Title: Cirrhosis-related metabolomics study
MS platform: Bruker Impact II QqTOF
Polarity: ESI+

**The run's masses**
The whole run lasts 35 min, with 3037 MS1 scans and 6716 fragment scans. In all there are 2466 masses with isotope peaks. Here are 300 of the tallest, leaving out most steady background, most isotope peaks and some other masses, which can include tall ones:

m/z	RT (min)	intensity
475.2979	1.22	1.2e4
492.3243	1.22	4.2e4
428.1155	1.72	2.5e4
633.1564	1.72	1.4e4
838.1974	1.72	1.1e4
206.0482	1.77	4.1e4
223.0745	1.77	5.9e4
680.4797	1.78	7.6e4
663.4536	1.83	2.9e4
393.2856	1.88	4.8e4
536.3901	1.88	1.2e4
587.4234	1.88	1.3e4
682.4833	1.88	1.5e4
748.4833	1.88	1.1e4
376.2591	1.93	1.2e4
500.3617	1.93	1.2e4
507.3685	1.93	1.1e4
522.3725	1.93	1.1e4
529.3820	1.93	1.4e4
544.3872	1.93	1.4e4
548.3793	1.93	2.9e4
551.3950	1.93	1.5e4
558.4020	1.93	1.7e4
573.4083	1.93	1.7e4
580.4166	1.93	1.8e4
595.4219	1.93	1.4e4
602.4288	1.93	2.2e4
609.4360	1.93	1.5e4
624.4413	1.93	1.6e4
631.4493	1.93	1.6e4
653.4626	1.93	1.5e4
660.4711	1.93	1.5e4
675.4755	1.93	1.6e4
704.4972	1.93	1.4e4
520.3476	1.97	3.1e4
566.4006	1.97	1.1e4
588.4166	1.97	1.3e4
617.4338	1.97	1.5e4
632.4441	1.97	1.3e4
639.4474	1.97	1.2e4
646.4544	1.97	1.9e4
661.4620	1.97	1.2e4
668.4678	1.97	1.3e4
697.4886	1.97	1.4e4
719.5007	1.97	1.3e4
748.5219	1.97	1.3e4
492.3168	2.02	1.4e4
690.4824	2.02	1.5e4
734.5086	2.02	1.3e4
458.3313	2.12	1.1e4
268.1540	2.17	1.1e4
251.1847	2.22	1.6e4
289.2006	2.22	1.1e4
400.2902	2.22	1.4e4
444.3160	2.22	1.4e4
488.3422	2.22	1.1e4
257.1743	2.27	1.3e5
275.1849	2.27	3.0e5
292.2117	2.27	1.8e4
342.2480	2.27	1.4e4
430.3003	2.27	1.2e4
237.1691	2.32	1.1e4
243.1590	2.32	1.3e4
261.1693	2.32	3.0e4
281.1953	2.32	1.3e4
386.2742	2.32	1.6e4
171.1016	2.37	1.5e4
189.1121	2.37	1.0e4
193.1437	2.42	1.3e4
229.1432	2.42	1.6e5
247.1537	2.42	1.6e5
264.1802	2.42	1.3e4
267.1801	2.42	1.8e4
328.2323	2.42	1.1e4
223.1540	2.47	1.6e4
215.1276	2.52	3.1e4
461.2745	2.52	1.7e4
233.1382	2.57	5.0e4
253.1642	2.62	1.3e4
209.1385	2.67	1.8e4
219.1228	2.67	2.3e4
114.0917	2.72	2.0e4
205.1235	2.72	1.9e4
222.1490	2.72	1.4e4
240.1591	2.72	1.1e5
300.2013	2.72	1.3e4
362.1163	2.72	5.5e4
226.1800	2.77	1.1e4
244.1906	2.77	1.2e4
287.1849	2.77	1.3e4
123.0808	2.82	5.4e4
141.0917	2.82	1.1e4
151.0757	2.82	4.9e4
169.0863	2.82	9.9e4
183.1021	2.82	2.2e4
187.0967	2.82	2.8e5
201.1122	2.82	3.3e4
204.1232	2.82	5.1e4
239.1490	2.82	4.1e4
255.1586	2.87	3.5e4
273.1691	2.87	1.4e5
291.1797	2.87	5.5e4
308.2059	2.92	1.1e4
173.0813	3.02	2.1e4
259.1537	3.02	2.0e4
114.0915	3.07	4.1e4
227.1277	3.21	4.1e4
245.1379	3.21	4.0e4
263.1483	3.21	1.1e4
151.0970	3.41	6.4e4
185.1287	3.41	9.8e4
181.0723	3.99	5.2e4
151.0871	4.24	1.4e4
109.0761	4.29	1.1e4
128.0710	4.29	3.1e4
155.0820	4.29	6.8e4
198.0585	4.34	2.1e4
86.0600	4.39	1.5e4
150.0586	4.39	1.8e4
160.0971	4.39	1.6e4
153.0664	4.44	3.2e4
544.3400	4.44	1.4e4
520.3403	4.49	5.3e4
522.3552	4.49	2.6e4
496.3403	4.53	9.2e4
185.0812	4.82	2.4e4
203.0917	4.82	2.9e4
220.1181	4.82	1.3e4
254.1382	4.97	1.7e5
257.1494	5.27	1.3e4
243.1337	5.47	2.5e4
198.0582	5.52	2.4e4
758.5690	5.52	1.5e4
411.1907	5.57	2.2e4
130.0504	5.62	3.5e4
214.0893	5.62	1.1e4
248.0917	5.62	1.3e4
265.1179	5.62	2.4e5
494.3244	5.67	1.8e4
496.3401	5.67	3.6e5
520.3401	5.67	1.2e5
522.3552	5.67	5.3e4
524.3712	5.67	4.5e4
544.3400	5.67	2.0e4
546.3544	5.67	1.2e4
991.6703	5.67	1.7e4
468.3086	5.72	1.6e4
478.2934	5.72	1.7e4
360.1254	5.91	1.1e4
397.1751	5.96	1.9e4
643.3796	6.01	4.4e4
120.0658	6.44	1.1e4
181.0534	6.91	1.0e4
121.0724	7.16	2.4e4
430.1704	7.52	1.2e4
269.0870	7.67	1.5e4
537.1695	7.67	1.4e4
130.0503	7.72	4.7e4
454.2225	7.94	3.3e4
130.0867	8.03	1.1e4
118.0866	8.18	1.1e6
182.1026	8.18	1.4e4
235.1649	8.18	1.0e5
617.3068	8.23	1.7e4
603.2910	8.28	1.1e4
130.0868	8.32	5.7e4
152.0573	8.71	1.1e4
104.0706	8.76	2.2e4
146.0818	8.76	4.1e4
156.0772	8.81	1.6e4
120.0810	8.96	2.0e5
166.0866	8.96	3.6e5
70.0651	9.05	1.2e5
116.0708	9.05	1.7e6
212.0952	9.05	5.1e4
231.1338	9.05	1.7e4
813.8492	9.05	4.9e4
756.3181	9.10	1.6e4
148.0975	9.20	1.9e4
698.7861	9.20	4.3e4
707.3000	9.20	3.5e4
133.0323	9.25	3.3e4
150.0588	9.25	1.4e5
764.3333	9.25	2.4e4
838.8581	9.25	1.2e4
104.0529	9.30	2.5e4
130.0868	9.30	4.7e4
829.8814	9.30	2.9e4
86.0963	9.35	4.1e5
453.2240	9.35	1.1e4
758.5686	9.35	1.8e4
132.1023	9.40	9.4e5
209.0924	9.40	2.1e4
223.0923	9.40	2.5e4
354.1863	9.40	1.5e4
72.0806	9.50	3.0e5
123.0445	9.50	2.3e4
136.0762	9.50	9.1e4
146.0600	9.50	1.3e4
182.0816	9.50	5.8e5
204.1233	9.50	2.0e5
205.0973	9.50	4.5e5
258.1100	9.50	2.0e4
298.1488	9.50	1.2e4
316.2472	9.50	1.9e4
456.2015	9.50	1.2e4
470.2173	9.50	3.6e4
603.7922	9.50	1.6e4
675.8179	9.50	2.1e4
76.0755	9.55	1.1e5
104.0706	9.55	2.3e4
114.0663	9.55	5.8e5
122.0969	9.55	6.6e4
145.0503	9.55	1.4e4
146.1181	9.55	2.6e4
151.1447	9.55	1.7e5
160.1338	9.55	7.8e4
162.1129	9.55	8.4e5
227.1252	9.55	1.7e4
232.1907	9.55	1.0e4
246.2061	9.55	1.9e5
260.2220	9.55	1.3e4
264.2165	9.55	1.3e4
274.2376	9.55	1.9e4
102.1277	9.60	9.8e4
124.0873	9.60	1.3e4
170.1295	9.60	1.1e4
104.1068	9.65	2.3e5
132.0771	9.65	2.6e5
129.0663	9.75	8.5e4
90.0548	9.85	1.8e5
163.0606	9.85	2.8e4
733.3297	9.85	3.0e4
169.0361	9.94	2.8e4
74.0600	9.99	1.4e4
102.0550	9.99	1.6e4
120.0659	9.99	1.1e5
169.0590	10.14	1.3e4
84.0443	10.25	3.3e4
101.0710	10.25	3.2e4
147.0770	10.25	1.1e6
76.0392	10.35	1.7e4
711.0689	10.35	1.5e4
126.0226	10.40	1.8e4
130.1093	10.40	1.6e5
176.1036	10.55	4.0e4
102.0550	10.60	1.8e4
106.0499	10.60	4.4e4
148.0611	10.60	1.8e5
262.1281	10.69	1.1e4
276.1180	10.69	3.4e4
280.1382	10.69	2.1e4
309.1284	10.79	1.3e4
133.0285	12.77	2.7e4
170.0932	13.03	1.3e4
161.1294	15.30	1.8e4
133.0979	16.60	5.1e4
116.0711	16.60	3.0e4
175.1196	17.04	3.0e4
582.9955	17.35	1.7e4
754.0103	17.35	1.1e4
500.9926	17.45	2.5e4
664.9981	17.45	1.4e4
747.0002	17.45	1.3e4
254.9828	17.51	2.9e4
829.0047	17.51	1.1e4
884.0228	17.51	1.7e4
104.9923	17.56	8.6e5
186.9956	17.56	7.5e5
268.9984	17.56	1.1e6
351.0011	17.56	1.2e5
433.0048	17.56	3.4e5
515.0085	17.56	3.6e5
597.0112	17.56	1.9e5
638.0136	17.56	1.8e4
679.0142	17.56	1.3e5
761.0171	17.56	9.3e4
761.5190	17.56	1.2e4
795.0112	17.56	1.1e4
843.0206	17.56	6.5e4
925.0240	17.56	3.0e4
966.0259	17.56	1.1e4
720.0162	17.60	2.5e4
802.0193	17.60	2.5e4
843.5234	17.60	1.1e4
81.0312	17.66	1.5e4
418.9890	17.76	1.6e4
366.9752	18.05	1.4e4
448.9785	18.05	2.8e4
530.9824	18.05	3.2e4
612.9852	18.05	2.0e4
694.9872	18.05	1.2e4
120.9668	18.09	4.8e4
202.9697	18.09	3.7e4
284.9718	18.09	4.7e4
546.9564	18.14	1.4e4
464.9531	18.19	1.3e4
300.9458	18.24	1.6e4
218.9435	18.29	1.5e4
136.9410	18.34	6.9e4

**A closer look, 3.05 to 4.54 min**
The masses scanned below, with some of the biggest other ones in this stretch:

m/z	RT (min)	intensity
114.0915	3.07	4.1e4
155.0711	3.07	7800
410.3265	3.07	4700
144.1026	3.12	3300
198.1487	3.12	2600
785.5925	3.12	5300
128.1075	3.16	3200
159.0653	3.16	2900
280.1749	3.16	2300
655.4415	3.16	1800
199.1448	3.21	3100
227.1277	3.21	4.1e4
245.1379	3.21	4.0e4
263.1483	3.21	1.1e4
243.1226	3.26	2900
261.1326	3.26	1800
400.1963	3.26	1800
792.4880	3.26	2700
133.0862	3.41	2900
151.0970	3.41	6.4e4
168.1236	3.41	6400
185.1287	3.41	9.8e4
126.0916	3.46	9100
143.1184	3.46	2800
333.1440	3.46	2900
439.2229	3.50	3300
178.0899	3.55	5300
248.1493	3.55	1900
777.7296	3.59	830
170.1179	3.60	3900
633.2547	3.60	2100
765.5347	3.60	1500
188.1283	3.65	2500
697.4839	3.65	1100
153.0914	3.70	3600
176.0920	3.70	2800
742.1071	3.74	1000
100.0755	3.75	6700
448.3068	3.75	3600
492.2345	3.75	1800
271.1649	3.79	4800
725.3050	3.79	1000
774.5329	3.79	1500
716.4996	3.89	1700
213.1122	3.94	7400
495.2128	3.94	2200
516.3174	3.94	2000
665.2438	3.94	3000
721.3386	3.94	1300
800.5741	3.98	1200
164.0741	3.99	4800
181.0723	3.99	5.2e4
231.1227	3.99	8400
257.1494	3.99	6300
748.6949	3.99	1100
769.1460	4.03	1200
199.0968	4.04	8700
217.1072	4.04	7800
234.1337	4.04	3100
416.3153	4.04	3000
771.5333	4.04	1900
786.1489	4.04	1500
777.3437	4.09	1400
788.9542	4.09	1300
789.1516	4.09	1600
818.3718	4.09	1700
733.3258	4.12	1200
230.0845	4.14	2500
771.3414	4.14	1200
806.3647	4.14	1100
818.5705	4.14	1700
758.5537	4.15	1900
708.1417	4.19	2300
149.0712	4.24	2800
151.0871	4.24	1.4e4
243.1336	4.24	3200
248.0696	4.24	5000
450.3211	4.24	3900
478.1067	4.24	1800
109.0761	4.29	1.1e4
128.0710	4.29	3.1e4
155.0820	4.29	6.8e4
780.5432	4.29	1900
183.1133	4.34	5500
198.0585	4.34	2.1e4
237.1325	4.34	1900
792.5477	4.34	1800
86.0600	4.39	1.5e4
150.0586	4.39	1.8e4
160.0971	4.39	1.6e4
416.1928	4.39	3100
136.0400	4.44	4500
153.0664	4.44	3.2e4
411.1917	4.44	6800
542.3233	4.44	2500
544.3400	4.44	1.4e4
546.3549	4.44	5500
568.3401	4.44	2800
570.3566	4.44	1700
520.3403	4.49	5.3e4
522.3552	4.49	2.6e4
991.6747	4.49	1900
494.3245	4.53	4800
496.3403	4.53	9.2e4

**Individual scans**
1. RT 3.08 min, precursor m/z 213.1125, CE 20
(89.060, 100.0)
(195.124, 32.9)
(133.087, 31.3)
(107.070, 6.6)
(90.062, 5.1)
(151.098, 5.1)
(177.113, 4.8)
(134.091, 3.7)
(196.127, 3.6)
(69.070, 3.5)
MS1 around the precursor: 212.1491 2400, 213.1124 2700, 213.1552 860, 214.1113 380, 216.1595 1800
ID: Best ion formula, uncertain: C11H17O4+. May be an in-source fragment.
Peak formulas, by exact mass: 89.060: C4H9O2+ | 107.070: C4H11O3+ | 133.087: C6H13O3+ (loss of C5H4O)

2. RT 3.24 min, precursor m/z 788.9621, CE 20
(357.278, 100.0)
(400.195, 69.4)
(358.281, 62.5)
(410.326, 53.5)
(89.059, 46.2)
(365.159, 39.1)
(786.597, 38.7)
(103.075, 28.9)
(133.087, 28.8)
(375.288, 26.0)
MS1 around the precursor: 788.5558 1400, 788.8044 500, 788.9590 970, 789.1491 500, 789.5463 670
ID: Fragments with one fitting formula: 89.059 C4H9O2+. Commonly read as 89.059 (polyethylene glycol unit), though other structures fit. No confident formula. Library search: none. The spectrum may be mixed.

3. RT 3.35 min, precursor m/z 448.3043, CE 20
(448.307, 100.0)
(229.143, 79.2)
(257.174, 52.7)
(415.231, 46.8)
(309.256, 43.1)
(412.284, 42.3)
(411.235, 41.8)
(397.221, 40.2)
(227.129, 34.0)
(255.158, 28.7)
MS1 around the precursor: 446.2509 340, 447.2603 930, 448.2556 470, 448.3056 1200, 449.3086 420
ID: The ion is C26H42NO5+. A better scan would help confirm this.
Peak formulas, by exact mass: 227.129: C12H19O4+ | 229.143: C12H21O4+ | 255.158: C14H23O4+ | 257.174: C14H25O4+ | 309.256: C23H33+ | 412.284: C26H38NO3+ (loss of 2 H2O) | 448.307: precursor
Candidates for C26H43NO6 [M+H-H2O]+, with the chance of each: 13% glycocholic acid, CC(CCC(=O)NCC(=O)O)C1CCC2C3C(O)CC4CC(O)CCC4(C)C3CC(O)C12C | 87% other

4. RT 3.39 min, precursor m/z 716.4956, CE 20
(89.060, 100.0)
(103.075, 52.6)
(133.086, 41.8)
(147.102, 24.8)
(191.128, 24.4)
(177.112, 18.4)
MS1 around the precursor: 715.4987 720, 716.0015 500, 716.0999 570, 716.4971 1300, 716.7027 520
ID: Fragments with one fitting formula: 89.060 C4H9O2+. Commonly read as 89.060 (polyethylene glycol unit), though other structures fit. Formula candidates: C38H70NO11+, score 0.09. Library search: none. The spectrum may be mixed.

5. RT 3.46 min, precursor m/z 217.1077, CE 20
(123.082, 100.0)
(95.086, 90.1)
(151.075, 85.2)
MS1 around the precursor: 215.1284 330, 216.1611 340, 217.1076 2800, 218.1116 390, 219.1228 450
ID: Best ion formula, uncertain: C10H17O5+. Another ion of the same compound would help confirm this.
Peak formulas, by exact mass: 95.086: C7H11+ | 123.082: C8H11O+ (loss of C2H6O4) | 151.075: C9H11O2+

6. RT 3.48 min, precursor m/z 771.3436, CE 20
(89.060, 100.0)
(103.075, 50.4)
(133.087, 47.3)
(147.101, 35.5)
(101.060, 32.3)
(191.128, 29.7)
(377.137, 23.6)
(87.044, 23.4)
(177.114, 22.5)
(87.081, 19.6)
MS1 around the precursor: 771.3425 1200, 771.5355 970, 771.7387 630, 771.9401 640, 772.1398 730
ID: Fragments with one fitting formula: 89.060 C4H9O2+, 87.044 C4H7O2+. Commonly read as 89.060 (polyethylene glycol unit), though other structures fit. No confident formula. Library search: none. The spectrum may be mixed.

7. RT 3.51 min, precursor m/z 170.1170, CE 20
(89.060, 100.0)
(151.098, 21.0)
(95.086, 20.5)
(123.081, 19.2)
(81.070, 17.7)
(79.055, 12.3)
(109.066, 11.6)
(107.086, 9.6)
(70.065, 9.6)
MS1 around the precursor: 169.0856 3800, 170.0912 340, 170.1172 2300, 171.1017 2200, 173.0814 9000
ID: The ion is C9H16NO2+.
Peak formulas, by exact mass: 70.065: C4H8N+ | 79.055: C6H7+ (loss of C3H9NO2) | 81.070: C6H9+ (loss of C3H7NO2) | 95.086: C7H11+ (loss of C2H5NO2) | 107.086: C8H11+ (loss of CH5NO2) | 109.066: C7H9O+ (loss of C2H7NO) | 123.081: C8H11O+ (loss of CH5NO)

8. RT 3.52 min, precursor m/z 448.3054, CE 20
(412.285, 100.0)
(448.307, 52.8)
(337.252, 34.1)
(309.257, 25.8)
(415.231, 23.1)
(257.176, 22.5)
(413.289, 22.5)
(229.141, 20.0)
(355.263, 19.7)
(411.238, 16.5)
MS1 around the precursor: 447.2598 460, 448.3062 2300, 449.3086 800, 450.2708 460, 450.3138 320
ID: Likely formula C26H41NO5 ([M+H]+, ion C26H42NO5+). Likely class: Steroids and steroid derivatives.
Peak formulas, by exact mass: 229.141: C12H21O4+ | 257.176: C14H25O4+ | 309.257: C23H33+ | 337.252: C24H33O+ | 355.263: C24H35O2+ (loss of C2H7NO3) | 412.285: C26H38NO3+ (loss of 2 H2O) | 448.307: precursor
Candidates for C26H43NO6 [M+H-H2O]+, with the chance of each: 15% glycocholic acid, CC(CCC(=O)NCC(=O)O)C1CCC2C3C(O)CC4CC(O)CCC4(C)C3CC(O)C12C | 85% other

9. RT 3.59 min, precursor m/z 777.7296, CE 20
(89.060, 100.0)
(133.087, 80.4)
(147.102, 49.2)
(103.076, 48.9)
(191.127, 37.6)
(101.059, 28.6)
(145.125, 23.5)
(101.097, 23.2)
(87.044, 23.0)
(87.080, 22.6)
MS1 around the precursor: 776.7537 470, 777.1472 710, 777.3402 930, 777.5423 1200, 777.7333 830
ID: Fragments with one fitting formula: 89.060 C4H9O2+, 87.044 C4H7O2+. Commonly read as 89.060 (polyethylene glycol unit), though other structures fit. No confident formula. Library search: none. The spectrum may be mixed.

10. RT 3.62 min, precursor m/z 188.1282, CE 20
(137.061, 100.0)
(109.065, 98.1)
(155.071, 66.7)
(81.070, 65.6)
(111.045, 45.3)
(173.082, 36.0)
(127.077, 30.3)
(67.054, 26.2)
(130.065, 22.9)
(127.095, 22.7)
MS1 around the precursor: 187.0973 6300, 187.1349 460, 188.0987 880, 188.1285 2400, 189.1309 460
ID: The ion is C9H18NO3+. Another ion of the same compound would help confirm this.
Peak formulas, by exact mass: 67.054: C5H7+ | 81.070: C6H9+ | 109.065: C7H9O+ | 111.045: C6H7O2+ | 127.077: C7H11O2+ (loss of C2H7NO)

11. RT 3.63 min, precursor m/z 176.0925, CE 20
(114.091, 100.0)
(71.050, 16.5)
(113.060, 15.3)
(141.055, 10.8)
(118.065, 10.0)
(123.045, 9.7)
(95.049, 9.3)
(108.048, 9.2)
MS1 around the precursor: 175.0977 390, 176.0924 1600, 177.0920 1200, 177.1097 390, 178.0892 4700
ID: The ion is C7H14NO4+.
Peak formulas, by exact mass: 71.050: C4H7O+ | 95.049: C6H7O+ | 113.060: C6H9O2+ (loss of CH5NO2) | 114.091: C6H12NO+ (loss of CH2O3) | 123.045: C7H7O2+ (loss of 2 H2O + NH3) | 141.055: C7H9O3+ (loss of H2O + NH3)
Candidates for C7H13NO4 [M+H]+, with the chance of each: 11% 2-aminoheptanedioic acid, NC(CCCCC(=O)O)C(=O)O | 89% other

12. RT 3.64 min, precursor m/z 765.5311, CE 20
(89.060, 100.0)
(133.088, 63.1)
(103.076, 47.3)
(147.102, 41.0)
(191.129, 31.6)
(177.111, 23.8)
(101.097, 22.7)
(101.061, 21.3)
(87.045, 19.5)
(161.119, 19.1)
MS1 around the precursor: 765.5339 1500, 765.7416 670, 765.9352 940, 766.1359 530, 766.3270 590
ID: Fragments with one fitting formula: 89.060 C4H9O2+, 87.045 C4H7O2+. Commonly read as 89.060 (polyethylene glycol unit), though other structures fit. No confident formula. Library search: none. The spectrum may be mixed.

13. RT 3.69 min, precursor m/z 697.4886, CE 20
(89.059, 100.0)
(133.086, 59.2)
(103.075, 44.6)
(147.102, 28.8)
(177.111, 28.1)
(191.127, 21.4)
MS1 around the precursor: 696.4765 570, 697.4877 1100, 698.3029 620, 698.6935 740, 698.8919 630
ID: Fragments with one fitting formula: 89.059 C4H9O2+. Commonly read as 89.059 (polyethylene glycol unit), though other structures fit. Formula candidates: C39H69O10+, score 0.29. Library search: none. The spectrum may be mixed.

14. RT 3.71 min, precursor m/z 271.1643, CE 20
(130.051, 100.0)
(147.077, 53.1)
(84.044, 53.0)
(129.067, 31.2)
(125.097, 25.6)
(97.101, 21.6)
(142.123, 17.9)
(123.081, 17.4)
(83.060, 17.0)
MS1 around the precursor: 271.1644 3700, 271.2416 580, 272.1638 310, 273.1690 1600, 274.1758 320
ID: The ion is C13H23N2O4+. Likely class: Carboxylic acids and derivatives.
Peak formulas, by exact mass: 83.060: C4H7N2+ | 84.044: C4H6NO+ | 97.101: C7H13+ | 123.081: C8H11O+ | 125.097: C8H13O+ | 129.067: C5H9N2O2+ | 130.051: C5H8NO3+ | 142.123: C8H16NO+ | 147.077: C5H11N2O3+

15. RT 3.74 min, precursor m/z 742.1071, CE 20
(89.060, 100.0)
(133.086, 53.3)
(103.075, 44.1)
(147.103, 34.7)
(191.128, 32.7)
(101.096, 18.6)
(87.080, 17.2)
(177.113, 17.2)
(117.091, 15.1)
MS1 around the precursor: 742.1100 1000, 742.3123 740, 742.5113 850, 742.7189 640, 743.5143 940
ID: Fragments with one fitting formula: 89.060 C4H9O2+. Commonly read as 89.060 (polyethylene glycol unit), though other structures fit. Formula candidates: C22H33NO25P+, score 0.10. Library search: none. The spectrum may be mixed.

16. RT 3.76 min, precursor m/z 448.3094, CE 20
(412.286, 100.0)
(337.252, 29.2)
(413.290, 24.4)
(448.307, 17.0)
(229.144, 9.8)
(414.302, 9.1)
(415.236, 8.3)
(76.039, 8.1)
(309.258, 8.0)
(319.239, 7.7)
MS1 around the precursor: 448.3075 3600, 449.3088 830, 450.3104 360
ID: The ion is C26H42NO5+.
Peak formulas, by exact mass: 76.039: C2H6NO2+ | 229.144: C12H21O4+ | 309.258: C23H33+ | 337.252: C24H33O+ | 412.286: C26H38NO3+ (loss of 2 H2O) | 448.307: precursor
Candidates for C26H43NO6 [M+H-H2O]+, with the chance of each: 10% CC(CCC(=O)NCC(=O)O)C1CCC2C3CC(O)C4CC(O)CCC4(C)C3CC(O)C12C | 8% glycocholic acid, CC(CCC(=O)NCC(=O)O)C1CCC2C3C(O)CC4CC(O)CCC4(C)C3CC(O)C12C | 82% other

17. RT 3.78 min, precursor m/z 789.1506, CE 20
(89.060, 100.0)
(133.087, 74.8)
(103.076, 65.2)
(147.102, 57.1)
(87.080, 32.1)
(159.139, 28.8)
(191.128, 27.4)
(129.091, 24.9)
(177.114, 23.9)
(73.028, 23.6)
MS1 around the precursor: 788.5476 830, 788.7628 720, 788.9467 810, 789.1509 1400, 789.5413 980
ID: Fragments with one fitting formula: 89.060 C4H9O2+, 73.028 C3H5O2+. Commonly read as 89.060 (polyethylene glycol unit), though other structures fit. No confident formula. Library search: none. The spectrum may be mixed.

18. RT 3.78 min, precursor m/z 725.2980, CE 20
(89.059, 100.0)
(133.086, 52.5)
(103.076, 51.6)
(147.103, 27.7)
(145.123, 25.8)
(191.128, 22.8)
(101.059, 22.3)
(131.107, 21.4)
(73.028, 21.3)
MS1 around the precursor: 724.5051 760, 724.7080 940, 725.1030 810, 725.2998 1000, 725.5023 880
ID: Fragments with one fitting formula: 89.059 C4H9O2+, 73.028 C3H5O2+. Commonly read as 89.059 (polyethylene glycol unit), though other structures fit. Formula candidates: C35H49O16+, score 0.14; C30H49N2O18+, score 0.09. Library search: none. The spectrum may be mixed.

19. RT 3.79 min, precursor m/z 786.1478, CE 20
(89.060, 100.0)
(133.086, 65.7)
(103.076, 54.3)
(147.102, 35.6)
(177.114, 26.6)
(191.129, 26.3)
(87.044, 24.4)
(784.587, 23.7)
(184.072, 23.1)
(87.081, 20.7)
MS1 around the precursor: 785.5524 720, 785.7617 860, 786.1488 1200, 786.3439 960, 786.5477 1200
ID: Fragments with one fitting formula: 89.060 C4H9O2+, 87.044 C4H7O2+. Commonly read as 89.060 (polyethylene glycol unit), though other structures fit. No confident formula. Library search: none. The spectrum may be mixed.

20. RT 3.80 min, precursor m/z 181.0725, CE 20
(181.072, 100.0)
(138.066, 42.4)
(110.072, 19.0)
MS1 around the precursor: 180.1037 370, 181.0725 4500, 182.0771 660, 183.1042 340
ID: Likely formula C7H8N4O2 ([M+H]+, ion C7H9N4O2+).
Peak formulas, by exact mass: 110.072: C5H8N3+ (loss of C2HNO2) | 138.066: C6H8N3O+ (loss of HNCO) | 181.072: precursor
Candidates for C7H8N4O2 [M+H]+, with the chance of each: 18% Theobromine, Cn1cnc2c1c(=O)[nH]c(=O)n2C | 82% other

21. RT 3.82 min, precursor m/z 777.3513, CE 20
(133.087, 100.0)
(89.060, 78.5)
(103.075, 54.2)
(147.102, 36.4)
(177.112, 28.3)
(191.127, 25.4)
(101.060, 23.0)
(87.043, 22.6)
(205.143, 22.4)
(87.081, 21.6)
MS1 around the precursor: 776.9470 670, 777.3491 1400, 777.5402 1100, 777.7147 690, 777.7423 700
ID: Fragments with one fitting formula: 89.060 C4H9O2+, 87.043 C4H7O2+. Commonly read as 89.060 (polyethylene glycol unit), though other structures fit. No confident formula. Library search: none. The spectrum may be mixed.

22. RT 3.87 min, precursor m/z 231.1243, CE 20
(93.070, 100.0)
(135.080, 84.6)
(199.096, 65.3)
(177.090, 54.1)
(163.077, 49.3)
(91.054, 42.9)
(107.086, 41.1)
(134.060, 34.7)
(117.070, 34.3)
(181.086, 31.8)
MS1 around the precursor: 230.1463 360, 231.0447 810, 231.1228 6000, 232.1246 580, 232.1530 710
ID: Best ion formula, uncertain: C11H19O5+. Another ion of the same compound would help confirm this.
Peak formulas, by exact mass: 91.054: C7H7+ | 93.070: C7H9+ | 107.086: C8H11+ | 117.070: C9H9+ | 135.080: C9H11O+ | 163.077: C10H11O2+ | 177.090: C11H13O2+ (loss of 3 H2O) | 181.086: C10H13O3+ | 199.096: C10H15O4+ (loss of CH4O)

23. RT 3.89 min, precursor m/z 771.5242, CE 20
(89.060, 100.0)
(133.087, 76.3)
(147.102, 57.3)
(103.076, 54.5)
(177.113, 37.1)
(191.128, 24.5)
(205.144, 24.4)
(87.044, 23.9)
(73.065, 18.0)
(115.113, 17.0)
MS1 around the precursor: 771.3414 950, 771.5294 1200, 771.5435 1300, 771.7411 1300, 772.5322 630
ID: Fragments with one fitting formula: 89.060 C4H9O2+, 87.044 C4H7O2+. Commonly read as 89.060 (polyethylene glycol unit), though other structures fit. No confident formula. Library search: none. The spectrum may be mixed.

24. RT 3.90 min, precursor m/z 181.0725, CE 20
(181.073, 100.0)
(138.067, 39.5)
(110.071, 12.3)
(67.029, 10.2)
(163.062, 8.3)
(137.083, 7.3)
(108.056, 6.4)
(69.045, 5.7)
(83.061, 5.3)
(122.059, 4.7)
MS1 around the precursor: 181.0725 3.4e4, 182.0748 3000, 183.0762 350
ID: Putatively Theobromine (C7H8N4O2, [M+H]+): Cn1cnc2c1c(=O)[nH]c(=O)n2C.
Peak formulas, by exact mass: 67.029: C3H3N2+ | 69.045: C3H5N2+ | 83.061: C4H7N2+ (loss of C3H2N2O2) | 108.056: C5H6N3+ (loss of C2H3NO2) | 110.071: C5H8N3+ (loss of C2HNO2) | 137.083: C6H9N4+ (loss of CO2) | 138.067: C6H8N3O+ (loss of HNCO) | 163.062: C7H7N4O+ (loss of H2O) | 181.073: precursor

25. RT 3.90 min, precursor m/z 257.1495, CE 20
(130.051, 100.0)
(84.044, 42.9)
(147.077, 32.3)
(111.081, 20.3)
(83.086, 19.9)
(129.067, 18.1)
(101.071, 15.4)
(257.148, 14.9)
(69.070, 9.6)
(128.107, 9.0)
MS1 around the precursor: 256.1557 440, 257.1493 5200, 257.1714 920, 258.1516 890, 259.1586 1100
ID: Likely formula C12H20N2O4 ([M+H]+, ion C12H21N2O4+).
Peak formulas, by exact mass: 69.070: C5H9+ | 83.086: C6H11+ | 84.044: C4H6NO+ | 101.071: C4H9N2O+ | 111.081: C7H11O+ | 128.107: C7H14NO+ | 129.067: C5H9N2O2+ | 130.051: C5H8NO3+ | 147.077: C5H11N2O3+ | 257.148: precursor
Candidates for C12H20N2O4 [M+H]+, with the chance of each: 17% N(2)-[(2E)-3-methylhex-2-enoyl]-glutamine, CCCC(C)=CC(=O)NC(CCC(N)=O)C(=O)O | 6% 5-amino-2-(hept-2-enoylamino)-5-oxopentanoic acid, CCCCC=CC(=O)NC(CCC(N)=O)C(=O)O (in silico) | 77% other

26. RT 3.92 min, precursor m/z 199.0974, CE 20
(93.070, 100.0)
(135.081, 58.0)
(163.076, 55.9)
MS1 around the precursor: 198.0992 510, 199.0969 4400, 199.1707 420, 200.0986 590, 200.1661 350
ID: Elutes with scan 22, which has this ion among its fragments, so it may be a piece broken off in the ion source. Going by this scan only: Likely formula C10H14O4 ([M+H]+, ion C10H15O4+).
Peak formulas, by exact mass: 93.070: C7H9+ | 135.081: C9H11O+ (loss of CH2O2 + H2O) | 163.076: C10H11O2+ (loss of 2 H2O)

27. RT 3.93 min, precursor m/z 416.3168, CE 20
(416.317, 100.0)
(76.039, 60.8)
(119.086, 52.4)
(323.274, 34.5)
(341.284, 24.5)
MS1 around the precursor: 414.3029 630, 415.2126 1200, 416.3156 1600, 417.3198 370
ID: Likely formula C26H41NO3 ([M+H]+, ion C26H42NO3+).
Peak formulas, by exact mass: 76.039: C2H6NO2+ | 119.086: C9H11+ | 323.274: C24H35+ (loss of C2H7NO3) | 341.284: C24H37O+ (loss of C2H5NO2) | 416.317: precursor

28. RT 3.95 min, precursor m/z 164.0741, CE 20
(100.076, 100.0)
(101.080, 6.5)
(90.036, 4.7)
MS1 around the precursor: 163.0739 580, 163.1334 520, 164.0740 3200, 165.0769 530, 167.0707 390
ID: Best ion formula, uncertain: C6H14NO2S+.
Peak formulas, by exact mass: 90.036: C3H8NS+ (loss of C3H6O2) | 100.076: C5H10NO+ (loss of CH4OS)

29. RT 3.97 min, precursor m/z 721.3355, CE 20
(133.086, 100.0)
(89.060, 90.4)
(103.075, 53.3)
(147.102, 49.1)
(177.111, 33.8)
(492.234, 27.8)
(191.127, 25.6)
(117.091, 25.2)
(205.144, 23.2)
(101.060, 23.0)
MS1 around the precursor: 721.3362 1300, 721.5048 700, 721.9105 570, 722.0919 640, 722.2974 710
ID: Fragments with one fitting formula: 89.060 C4H9O2+. Commonly read as 89.060 (polyethylene glycol unit), though other structures fit. Formula candidates: C44H49O9+, score 0.13; C33H53O17+, score 0.08. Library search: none. The spectrum may be mixed.

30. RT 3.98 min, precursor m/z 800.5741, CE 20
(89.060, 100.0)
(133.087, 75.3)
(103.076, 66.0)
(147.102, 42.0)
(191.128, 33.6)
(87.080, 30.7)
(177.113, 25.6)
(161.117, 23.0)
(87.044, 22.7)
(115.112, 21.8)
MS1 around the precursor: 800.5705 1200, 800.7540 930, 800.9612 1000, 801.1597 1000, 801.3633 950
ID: Fragments with one fitting formula: 89.060 C4H9O2+, 87.044 C4H7O2+. Commonly read as 89.060 (polyethylene glycol unit), though other structures fit. No confident formula. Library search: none. The spectrum may be mixed.

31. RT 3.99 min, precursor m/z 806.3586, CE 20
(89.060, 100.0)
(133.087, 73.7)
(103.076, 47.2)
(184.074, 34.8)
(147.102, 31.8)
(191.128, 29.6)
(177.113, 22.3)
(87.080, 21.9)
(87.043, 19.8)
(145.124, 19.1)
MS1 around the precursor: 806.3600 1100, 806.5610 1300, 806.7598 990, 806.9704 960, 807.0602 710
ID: Fragments with one fitting formula: 89.060 C4H9O2+, 87.043 C4H7O2+. Commonly read as 89.060 (polyethylene glycol unit), though other structures fit. No confident formula. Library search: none. The spectrum may be mixed.

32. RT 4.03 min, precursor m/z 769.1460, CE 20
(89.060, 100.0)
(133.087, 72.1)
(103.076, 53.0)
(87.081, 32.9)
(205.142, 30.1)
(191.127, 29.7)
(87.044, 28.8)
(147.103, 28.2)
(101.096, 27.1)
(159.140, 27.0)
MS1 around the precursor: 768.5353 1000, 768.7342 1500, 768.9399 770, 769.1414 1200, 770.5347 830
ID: Fragments with one fitting formula: 159.140 C9H19O2+, 89.060 C4H9O2+, 87.044 C4H7O2+. Commonly read as 89.060 (polyethylene glycol unit), though other structures fit. No confident formula. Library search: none. The spectrum may be mixed.

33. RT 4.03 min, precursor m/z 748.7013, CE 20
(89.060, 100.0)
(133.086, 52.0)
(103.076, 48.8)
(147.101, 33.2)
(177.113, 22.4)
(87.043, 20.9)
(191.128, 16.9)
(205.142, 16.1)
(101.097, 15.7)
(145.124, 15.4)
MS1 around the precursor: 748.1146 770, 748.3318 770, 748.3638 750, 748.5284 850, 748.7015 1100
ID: Fragments with one fitting formula: 145.124 C8H17O2+, 89.060 C4H9O2+, 87.043 C4H7O2+. Commonly read as 89.060 (polyethylene glycol unit), though other structures fit. No confident formula. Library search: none. The spectrum may be mixed.

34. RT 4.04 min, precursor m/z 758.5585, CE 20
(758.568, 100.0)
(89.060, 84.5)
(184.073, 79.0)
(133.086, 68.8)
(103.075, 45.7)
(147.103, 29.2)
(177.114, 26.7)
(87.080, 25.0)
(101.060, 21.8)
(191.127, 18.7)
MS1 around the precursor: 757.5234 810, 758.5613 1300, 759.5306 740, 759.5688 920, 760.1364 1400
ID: Fragments with one fitting formula: 89.060 C4H9O2+. Commonly read as 89.060 (polyethylene glycol unit), though other structures fit. No confident formula. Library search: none. The spectrum may be mixed.

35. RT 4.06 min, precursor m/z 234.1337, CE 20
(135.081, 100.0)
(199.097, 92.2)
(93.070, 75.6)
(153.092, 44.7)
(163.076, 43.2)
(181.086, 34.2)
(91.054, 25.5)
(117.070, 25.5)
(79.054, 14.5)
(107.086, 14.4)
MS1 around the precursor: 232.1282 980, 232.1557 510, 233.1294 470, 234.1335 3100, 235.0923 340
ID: Likely formula C10H16O5 ([M+NH4]+, ion C10H20NO5+).
Peak formulas, by exact mass: 79.054: C6H7+ | 91.054: C7H7+ | 93.070: C7H9+ | 107.086: C8H11+ | 117.070: C9H9+ | 135.081: C9H11O+ | 153.092: C9H13O2+ | 163.076: C10H11O2+ | 181.086: C10H13O3+ (loss of 2 H2O + NH3) | 199.097: C10H15O4+ (loss of H2O + NH3)

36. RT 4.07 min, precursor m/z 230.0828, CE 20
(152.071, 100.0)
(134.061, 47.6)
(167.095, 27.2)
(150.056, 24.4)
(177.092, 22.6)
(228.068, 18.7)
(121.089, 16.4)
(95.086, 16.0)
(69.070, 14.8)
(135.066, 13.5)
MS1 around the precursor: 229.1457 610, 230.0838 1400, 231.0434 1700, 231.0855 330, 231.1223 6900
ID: Fragments with one fitting formula: 69.070 C5H9+. Formula candidates: C13H12NO3+, score 0.32. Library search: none.

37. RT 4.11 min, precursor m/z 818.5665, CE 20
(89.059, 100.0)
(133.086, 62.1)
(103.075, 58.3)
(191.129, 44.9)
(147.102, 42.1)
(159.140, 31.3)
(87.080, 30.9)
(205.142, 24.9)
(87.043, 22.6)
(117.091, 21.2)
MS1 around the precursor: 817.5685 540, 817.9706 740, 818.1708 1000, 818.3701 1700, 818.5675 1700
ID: Fragments with one fitting formula: 89.059 C4H9O2+, 87.043 C4H7O2+. Commonly read as 89.059 (polyethylene glycol unit), though other structures fit. No confident formula. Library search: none. The spectrum may be mixed.

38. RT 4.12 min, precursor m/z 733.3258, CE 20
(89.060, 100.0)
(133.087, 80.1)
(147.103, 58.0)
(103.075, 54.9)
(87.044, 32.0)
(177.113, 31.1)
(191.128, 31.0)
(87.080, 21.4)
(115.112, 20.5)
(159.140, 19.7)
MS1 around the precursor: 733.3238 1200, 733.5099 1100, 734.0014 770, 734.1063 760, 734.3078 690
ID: Fragments with one fitting formula: 159.140 C9H19O2+, 89.060 C4H9O2+, 87.044 C4H7O2+. Commonly read as 89.060 (polyethylene glycol unit), though other structures fit. Formula candidates: C34H53O17+, score 0.34; C41H49O12+, score 0.15. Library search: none. The spectrum may be mixed.

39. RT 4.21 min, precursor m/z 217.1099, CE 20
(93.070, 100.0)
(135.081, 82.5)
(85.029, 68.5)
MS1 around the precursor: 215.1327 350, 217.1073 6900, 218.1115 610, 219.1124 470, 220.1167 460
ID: Comes out with scan 35, and together they fit one molecule, C10H16O5, as [M+NH4]+ there and [M+H]+ here. So this ion is probably C10H17O5+.
Peak formulas, by exact mass: 85.029: C4H5O2+ | 93.070: C7H9+ | 135.081: C9H11O+

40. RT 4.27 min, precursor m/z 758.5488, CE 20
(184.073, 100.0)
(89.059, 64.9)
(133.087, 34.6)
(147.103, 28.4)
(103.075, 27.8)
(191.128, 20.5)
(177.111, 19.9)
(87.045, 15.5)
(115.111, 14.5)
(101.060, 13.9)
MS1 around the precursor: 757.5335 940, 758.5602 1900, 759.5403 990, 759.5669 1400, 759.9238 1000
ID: Fragments with one fitting formula: 89.059 C4H9O2+, 87.045 C4H7O2+. Commonly read as 89.059 (polyethylene glycol unit), though other structures fit. No confident formula. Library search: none.

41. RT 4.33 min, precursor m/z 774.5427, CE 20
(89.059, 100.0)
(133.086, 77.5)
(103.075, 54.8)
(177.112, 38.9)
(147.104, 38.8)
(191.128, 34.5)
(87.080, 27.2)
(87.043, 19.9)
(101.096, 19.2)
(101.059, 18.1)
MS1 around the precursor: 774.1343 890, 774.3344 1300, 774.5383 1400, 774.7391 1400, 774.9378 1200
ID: Fragments with one fitting formula: 89.059 C4H9O2+, 87.043 C4H7O2+. Commonly read as 89.059 (polyethylene glycol unit), though other structures fit. No confident formula. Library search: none. The spectrum may be mixed.

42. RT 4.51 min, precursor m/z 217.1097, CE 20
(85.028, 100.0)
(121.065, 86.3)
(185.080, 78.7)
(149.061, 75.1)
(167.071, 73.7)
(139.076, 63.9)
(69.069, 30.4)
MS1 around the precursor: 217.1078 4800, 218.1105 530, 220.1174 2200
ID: This mass peaks at the same time as that of scan 35, and together they fit one molecule, C10H16O5, as [M+NH4]+ there and [M+H]+ here. The ion is then C10H17O5+.
Peak formulas, by exact mass: 69.069: C5H9+ | 85.028: C4H5O2+ | 121.065: C8H9O+ | 139.076: C8H11O2+ (loss of C2H6O3) | 149.061: C9H9O2+ | 167.071: C9H11O3+ | 185.080: C9H13O4+ (loss of CH4O)

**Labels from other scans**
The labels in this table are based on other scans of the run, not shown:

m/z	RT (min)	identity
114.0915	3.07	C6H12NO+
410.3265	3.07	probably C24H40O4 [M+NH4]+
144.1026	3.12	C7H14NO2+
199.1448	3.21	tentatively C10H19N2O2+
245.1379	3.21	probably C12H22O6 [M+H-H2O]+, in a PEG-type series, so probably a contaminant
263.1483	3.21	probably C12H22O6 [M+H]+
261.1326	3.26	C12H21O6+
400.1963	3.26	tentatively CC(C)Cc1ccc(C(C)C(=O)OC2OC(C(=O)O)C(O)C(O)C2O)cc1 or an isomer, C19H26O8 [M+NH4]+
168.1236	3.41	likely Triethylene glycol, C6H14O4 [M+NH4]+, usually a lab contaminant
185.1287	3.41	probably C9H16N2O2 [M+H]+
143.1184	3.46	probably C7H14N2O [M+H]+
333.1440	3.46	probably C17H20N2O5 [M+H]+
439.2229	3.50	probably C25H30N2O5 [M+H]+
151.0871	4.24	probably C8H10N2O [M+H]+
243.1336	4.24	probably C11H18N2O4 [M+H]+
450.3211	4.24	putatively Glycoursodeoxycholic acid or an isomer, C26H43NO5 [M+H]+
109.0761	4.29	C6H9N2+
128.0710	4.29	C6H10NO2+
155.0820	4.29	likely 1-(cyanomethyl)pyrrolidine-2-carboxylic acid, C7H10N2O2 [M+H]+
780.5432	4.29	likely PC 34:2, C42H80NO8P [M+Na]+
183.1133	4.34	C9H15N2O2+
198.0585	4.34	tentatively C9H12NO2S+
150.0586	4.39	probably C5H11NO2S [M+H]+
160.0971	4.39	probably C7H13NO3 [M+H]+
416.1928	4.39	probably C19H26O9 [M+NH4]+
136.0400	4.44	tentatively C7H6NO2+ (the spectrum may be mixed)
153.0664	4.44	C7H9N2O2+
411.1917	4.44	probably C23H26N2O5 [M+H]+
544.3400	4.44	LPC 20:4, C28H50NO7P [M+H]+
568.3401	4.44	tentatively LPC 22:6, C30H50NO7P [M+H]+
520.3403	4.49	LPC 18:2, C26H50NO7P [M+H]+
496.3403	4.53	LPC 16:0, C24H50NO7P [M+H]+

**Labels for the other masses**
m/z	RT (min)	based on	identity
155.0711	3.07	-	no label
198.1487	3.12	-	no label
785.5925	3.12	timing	probably [2M+H]+ of the molecule that gives 410.3265 (C24H40O4)
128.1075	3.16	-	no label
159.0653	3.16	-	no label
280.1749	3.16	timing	probably [M+NH4]+ of the molecule that gives 263.1483 (C12H22O6)
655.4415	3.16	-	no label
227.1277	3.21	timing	probably [M+H-2H2O]+ of the molecule that gives 263.1483 (C12H22O6)
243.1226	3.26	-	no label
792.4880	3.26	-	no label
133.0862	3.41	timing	probably [M+H-H2O]+ of the molecule that gives 168.1236 (likely Triethylene glycol), usually a lab contaminant
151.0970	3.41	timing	probably [M+H]+ of the molecule that gives 168.1236 (likely Triethylene glycol), usually a lab contaminant
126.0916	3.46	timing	probably [M+H-NH3]+ of the molecule that gives 143.1184 (C7H14N2O)
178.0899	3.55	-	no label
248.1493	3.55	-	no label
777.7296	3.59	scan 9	no label
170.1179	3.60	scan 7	C9H16NO2+
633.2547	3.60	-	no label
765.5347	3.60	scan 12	no label
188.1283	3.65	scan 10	probably C9H18NO3+
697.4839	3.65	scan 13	no label
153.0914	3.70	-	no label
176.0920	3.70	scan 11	C7H14NO4+
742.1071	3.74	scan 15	no label
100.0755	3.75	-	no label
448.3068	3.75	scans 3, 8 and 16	probably C26H41NO5 [M+H]+
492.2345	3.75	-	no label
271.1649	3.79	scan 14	C13H23N2O4+
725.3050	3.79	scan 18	no label
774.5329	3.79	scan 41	no label
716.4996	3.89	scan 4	no label
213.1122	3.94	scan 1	tentatively C11H17O4+
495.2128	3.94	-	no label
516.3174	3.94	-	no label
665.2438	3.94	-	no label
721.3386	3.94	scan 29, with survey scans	probably an isotope peak of 721.0062
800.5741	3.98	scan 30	no label
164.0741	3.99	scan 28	tentatively C6H14NO2S+
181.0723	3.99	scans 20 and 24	putatively Theobromine, C7H8N4O2 [M+H]+
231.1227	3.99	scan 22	tentatively C11H19O5+
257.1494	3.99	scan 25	probably C12H20N2O4 [M+H]+
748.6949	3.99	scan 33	no label
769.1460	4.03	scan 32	no label
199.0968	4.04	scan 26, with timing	C10H15O4+, probably an in-source fragment of the molecule that gives 231.1227 (tentatively C11H19O5+)
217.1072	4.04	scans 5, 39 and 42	probably C10H16O5 [M+H]+
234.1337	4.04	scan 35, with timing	probably [M+NH4]+ of the molecule that gives 217.1072 (C10H16O5)
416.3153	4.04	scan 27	probably C26H41NO3 [M+H]+
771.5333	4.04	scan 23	no label
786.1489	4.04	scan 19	no label
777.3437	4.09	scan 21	no label
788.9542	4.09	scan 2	no label
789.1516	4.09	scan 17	no label
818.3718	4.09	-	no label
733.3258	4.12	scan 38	no label
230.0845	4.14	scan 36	no label
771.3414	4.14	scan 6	no label
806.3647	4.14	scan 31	no label
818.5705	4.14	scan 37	no label
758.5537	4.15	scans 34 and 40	no label
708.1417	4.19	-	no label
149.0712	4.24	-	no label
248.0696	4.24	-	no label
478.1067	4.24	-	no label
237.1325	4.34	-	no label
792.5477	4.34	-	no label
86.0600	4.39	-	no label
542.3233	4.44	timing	probably [M+Na]+ of the molecule that gives 520.3403 (LPC 18:2)
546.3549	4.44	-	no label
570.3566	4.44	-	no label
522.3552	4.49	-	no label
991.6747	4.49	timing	probably [2M+H]+ of the molecule that gives 496.3403 (LPC 16:0)
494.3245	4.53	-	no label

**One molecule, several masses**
- At 3.07 min, 2 masses probably come from one molecule, C24H40O4: 410.3265 [M+NH4]+ and 785.5925 [2M+H]+.
- At 3.21 min, 3 masses probably come from one molecule, C12H22O6: 263.1483 [M+H]+, 280.1749 [M+NH4]+ and 227.1277 [M+H-2H2O]+.
- At 3.41 min, 3 masses probably come from one molecule, likely Triethylene glycol (C6H14O4), usually a lab contaminant: 168.1236 [M+NH4]+, 151.0970 [M+H]+ and 133.0862 [M+H-H2O]+.
- At 3.46 min, 2 masses probably come from one molecule, C7H14N2O: 143.1184 [M+H]+ and 126.0916 [M+H-NH3]+.
- At 4.04 min, 2 masses probably come from one molecule, C10H16O5: 217.1072 [M+H]+ and 234.1337 [M+NH4]+.
- At 4.49 min, 2 masses probably come from one molecule, LPC 18:2 (C26H50NO7P): 520.3403 [M+H]+ and 542.3233 [M+Na]+.
- At 4.53 min, 2 masses probably come from one molecule, LPC 16:0 (C24H50NO7P): 496.3403 [M+H]+ and 991.6747 [2M+H]+.